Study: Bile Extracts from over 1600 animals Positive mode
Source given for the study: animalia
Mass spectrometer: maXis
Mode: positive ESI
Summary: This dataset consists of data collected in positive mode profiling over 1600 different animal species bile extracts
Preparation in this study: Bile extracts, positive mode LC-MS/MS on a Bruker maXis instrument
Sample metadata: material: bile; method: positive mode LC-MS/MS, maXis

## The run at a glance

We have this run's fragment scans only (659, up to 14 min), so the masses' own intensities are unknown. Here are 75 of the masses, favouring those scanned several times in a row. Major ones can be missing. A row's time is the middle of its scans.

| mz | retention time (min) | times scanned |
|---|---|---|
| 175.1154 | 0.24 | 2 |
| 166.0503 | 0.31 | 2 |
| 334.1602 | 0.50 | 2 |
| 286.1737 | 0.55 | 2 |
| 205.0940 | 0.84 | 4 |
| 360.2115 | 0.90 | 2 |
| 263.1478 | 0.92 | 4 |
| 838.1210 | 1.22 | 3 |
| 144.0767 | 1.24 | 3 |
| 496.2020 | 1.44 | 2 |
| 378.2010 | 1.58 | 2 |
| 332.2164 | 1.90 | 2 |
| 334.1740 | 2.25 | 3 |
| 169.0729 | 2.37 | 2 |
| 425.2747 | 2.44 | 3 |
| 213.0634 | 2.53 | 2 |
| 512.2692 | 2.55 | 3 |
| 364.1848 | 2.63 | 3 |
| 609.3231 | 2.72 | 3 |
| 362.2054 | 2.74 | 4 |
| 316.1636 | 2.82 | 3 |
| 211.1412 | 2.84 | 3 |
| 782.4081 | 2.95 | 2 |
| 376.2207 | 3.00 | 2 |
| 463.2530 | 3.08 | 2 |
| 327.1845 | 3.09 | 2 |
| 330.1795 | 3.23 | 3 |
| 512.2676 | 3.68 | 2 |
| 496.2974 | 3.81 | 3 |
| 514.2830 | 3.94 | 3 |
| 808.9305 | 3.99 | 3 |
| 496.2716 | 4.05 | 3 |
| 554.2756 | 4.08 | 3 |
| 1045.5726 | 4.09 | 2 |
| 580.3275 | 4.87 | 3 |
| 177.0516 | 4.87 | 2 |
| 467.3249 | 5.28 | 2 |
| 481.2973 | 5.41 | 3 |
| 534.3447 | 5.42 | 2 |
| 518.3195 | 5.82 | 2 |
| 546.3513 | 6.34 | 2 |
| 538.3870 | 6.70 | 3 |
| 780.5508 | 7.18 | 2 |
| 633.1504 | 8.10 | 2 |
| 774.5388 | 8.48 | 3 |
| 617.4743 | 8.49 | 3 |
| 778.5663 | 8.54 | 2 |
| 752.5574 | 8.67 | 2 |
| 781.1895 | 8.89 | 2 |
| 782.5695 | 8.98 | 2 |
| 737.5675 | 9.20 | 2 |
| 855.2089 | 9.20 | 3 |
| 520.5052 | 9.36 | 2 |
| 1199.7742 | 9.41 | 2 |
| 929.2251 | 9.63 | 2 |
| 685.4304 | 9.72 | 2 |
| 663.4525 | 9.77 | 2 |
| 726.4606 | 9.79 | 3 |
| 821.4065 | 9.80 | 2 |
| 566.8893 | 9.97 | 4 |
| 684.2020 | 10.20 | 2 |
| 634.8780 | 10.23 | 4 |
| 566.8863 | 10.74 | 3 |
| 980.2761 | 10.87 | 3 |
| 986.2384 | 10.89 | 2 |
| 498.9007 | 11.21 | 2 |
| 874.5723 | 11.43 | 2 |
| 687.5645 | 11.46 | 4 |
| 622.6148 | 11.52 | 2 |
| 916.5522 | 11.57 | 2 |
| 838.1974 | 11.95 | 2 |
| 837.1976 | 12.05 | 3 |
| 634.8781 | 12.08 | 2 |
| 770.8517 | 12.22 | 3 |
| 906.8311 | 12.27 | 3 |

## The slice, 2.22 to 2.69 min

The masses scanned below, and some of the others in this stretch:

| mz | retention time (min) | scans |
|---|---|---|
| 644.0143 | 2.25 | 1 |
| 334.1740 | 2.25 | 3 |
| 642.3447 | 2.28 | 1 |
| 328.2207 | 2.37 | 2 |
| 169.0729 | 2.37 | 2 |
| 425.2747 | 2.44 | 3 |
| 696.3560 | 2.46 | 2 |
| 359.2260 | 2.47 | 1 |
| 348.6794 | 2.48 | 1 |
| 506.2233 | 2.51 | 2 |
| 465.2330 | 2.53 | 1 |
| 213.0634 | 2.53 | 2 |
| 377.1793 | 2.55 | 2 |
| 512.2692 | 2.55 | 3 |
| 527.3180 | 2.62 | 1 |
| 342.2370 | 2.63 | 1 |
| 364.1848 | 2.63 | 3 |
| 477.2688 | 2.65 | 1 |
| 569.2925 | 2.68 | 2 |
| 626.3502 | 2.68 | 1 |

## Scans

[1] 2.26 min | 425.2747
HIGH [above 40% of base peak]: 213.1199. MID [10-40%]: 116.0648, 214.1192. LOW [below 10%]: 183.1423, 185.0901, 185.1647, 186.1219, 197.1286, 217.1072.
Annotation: C21H37N4O5+; most likely C21H36N4O5 as [M+H]+. No structure assigned. Class: Polypeptides. This scan alone may not settle the call.
Chance of each structure for C21H36N4O5 [M+H]+:
- 0.21 CC(C)CC(N)C(=O)NC(C(=O)N1CCCC1C(=O)N1CCCC1C(=O)O)C(C)C
- 0.04 CCC(C)C(N)C(=O)NC(C(=O)N1CCCC1C(=O)N1CCCC1C(=O)O)C(C)C (in silico)
- 0.75 not listed
Peak formulas, by exact mass:
- 214.1192 = C9H16N3O3+
- 213.1199 = C5H17N4O5+
- 197.1286 = C10H17N2O2+
- 186.1219 = C8H16N3O2+
- 185.1647 = C10H21N2O+
- 185.0901 = C8H13N2O3+

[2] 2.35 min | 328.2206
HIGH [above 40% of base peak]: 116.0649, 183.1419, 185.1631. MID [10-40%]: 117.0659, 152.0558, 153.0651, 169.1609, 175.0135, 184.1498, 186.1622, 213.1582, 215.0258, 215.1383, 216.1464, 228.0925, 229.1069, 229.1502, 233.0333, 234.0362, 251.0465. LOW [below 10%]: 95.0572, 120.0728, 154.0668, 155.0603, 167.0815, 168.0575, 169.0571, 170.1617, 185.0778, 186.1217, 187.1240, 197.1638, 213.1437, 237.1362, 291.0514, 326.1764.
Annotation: Ion formula probably C16H30N3O4+. This scan alone may not settle the call. Some main peaks are unassigned, so the spectrum may be mixed.

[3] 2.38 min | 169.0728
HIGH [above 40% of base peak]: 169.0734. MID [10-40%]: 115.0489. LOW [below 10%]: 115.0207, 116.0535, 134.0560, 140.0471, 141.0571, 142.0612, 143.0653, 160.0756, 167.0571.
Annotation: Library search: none. Tentative formulas, best first: C6H9N4O2+, score 0.11. Losses from the precursor: HCN to 142.0612.

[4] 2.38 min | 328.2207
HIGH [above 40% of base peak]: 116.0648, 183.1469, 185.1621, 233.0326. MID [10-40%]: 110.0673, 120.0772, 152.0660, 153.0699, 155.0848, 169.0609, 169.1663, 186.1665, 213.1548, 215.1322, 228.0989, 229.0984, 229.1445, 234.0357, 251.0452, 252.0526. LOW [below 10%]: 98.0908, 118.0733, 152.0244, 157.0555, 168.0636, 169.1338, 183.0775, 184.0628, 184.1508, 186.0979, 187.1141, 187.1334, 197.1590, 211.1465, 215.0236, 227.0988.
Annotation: The ion is C16H30N3O4+. This scan alone may not settle the call.

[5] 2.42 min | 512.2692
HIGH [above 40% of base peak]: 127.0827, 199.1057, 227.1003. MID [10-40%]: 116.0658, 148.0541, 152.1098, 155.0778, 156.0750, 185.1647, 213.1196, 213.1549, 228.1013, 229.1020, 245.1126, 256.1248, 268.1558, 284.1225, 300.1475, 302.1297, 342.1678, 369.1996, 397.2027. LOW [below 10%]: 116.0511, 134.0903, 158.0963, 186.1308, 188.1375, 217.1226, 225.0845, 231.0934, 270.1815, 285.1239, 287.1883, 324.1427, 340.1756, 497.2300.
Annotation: C23H38N5O8+; most likely C23H37N5O8 as [M+H]+. No structure assigned. Class: Polypeptides. This scan alone may not settle the call.
Peak formulas, by exact mass:
- 340.1756 = C17H26NO6+
- 302.1297 = C7H20N5O8+
- 270.1815 = C13H24N3O3+
- 256.1248 = C6H18N5O6+
- 245.1126 = C10H17N2O5+
- 217.1226 = C14H17O2+
- 213.1196 = C5H17N4O5+
- 188.1375 = C8H18N3O2+
- 185.1647 = C10H21N2O+
- 158.0963 = C11H12N+
- 156.0750 = C6H10N3O2+
- 134.0903 = C4H12N3O2+
- 116.0511 = C8H6N+

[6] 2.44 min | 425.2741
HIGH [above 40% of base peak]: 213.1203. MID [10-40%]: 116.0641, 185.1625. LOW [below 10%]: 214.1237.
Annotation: C21H37N4O5+; most likely C21H36N4O5 as [M+H]+. No structure assigned. Class: Polypeptides.
Chance of each structure for C21H36N4O5 [M+H]+:
- 0.23 CC(C)CC(N)C(=O)NC(C(=O)N1CCCC1C(=O)N1CCCC1C(=O)O)C(C)C
- 0.04 CCC(C)C(N)C(=O)NC(C(=O)N1CCCC1C(=O)N1CCCC1C(=O)O)C(C)C (in silico)
- 0.73 not listed
Peak formulas, by exact mass:
- 213.1203 = C5H17N4O5+
- 185.1625 = C10H21N2O+

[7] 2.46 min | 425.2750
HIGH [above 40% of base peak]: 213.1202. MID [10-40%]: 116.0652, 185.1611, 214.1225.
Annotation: C21H37N4O5+; most likely C21H36N4O5 as [M+H]+. No structure assigned. Class: Polypeptides. This scan alone may not settle the call.
Chance of each structure for C21H36N4O5 [M+H]+:
- 0.21 CC(C)CC(N)C(=O)NC(C(=O)N1CCCC1C(=O)N1CCCC1C(=O)O)C(C)C
- 0.04 CCC(C)C(N)C(=O)NC(C(=O)N1CCCC1C(=O)N1CCCC1C(=O)O)C(C)C (in silico)
- 0.75 not listed
Peak formulas, by exact mass:
- 213.1202 = C5H17N4O5+

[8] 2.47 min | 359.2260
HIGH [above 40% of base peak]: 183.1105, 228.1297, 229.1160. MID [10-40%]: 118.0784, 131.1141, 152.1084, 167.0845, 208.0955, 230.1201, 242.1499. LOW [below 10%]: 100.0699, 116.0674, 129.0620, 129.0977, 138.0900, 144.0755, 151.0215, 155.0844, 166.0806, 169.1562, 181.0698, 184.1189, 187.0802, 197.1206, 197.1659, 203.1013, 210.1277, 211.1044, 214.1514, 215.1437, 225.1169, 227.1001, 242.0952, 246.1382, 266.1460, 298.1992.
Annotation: Ion formula probably C16H31N4O5+. Another ion of the same compound would help confirm this.
Peak formulas, by exact mass:
- 242.1499 = C11H20N3O3+
- 229.1160 = C10H17N2O4+
- 227.1001 = C10H15N2O4+
- 225.1169 = C6H17N4O5+
- 211.1044 = C5H15N4O5+
- 210.1277 = C15H16N+
- 203.1013 = C8H15N2O4+
- 197.1659 = C11H21N2O+
- 187.0802 = C6H11N4O3+
- 167.0845 = C13H11+
- 166.0806 = C4H12N3O4+
- 155.0844 = C12H11+
- 152.1084 = C9H14NO+
- 144.0755 = C5H10N3O2+

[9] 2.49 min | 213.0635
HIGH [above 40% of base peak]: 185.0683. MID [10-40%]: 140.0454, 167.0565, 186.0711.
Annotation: Ion formula probably C12H9N2O2+. This scan alone may not settle the call.

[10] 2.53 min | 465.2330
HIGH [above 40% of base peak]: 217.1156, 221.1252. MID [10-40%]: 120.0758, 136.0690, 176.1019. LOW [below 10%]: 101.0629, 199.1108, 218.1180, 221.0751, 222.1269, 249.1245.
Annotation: C22H33N4O7+; most likely C22H32N4O7 as [M+H]+. No structure assigned. Class: Polypeptides.
Chance of each structure for C22H32N4O7 [M+H]+:
- 0.17 CC(O)C(NC(=O)C1CCCN1C(=O)C(NC(=O)C(N)Cc1ccccc1)C(C)O)C(=O)O (in silico)
- 0.03 CC(O)C(N)C(=O)NC(Cc1ccccc1)C(=O)N1CCCC1C(=O)NC(C(=O)O)C(C)O (in silico)
- 0.80 not listed
Peak formulas, by exact mass:
- 221.1252 = C7H17N4O4+
- 221.0751 = C7H13N2O6+
- 217.1156 = C9H17N2O4+
- 199.1108 = C14H15O+
- 176.1019 = C6H14N3O3+
- 120.0758 = C3H10N3O2+

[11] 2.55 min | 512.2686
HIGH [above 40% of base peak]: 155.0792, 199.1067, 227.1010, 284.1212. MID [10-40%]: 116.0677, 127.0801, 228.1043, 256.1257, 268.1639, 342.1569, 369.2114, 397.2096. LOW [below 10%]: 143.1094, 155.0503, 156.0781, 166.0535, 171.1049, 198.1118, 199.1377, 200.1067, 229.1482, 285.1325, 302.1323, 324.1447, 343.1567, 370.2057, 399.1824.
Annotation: C23H38N5O8+; most likely C23H37N5O8 as [M+H]+. No structure assigned. Class: Polypeptides.
Peak formulas, by exact mass:
- 399.1824 = C17H27N4O7+
- 397.2096 = C18H29N4O6+
- 370.2057 = C16H28N5O5+
- 369.2114 = C17H29N4O5+
- 342.1569 = C16H24NO7+
- 324.1447 = C16H22NO6+
- 285.1325 = C14H21O6+
- 256.1257 = C6H18N5O6+
- 227.1010 = C10H15N2O4+
- 200.1067 = C13H14NO+
- 199.1067 = C9H15N2O3+
- 198.1118 = C10H16NO3+
- 155.0503 = C11H7O+

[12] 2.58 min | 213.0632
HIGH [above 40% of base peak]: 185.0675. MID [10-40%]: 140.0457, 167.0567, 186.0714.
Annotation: Ion formula probably C12H9N2O2+. This scan alone may not settle the call.

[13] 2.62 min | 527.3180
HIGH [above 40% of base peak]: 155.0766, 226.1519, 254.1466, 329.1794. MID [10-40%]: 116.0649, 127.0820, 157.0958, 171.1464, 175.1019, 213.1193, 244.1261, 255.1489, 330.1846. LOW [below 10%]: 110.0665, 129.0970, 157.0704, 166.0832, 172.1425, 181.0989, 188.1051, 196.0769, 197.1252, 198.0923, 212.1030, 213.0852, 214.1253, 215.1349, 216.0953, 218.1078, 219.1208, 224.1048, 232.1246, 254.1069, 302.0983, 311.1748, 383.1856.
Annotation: C24H43N6O7+; most likely C24H42N6O7 as [M+H]+. No structure assigned. Class: Polypeptides.
Chance of each structure for C24H42N6O7 [M+H]+:
- 0.22 CC(C)C(N)C(=O)NC(C(=O)N1CCCC1C(=O)NCC(=O)NC(C(=O)NCC(=O)O)C(C)C)C(C)C (in silico)
- 0.78 not listed
Peak formulas, by exact mass:
- 302.0983 = C11H16N3O7+
- 254.1069 = C6H16N5O6+
- 226.1519 = C6H20N5O4+
- 213.1193 = C5H17N4O5+
- 212.1030 = C9H14N3O3+
- 198.0923 = C13H12NO+
- 197.1252 = C5H17N4O4+
- 196.0769 = C13H10NO+
- 157.0958 = C7H13N2O2+
- 157.0704 = C5H9N4O2+

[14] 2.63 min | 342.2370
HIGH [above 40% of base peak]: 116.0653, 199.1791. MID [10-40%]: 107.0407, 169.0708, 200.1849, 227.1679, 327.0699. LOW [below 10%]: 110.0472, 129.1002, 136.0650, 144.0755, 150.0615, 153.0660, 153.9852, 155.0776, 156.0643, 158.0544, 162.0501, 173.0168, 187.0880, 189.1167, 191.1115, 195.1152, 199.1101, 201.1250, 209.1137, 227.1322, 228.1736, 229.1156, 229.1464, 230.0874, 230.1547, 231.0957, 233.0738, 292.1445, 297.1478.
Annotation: C17H32N3O4+; most likely C17H31N3O4 as [M+H]+. No structure assigned. Some main peaks are unassigned, so the spectrum may be mixed.

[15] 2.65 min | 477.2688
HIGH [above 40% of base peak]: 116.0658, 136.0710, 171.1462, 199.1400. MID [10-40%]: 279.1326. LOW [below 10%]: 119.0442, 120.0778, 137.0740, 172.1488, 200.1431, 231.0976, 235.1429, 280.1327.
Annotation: C24H37N4O6+; most likely C24H36N4O6 as [M+H]+. No structure assigned. Some main peaks are unassigned, so the spectrum may be mixed.

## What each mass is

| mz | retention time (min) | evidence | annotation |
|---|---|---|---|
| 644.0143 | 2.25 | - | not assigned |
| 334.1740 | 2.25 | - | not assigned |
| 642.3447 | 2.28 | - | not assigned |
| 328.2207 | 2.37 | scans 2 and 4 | tentatively C16H30N3O4+ (the spectrum may be mixed) |
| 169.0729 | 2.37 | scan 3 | not assigned |
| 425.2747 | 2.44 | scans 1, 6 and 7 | probably C21H36N4O5 [M+H]+ |
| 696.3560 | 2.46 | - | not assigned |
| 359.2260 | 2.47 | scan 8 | tentatively C16H31N4O5+ |
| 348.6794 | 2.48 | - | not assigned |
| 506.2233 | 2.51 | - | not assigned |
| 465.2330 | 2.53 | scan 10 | probably C22H32N4O7 [M+H]+ |
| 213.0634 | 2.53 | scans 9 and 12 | tentatively C12H9N2O2+ |
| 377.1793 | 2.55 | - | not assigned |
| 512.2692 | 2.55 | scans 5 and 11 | probably C23H37N5O8 [M+H]+ |
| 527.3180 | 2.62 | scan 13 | probably C24H42N6O7 [M+H]+ |
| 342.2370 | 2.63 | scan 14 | probably C17H31N3O4 [M+H]+ (the spectrum may be mixed) |
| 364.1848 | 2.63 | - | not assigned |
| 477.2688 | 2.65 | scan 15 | probably C24H36N4O6 [M+H]+ (the spectrum may be mixed) |
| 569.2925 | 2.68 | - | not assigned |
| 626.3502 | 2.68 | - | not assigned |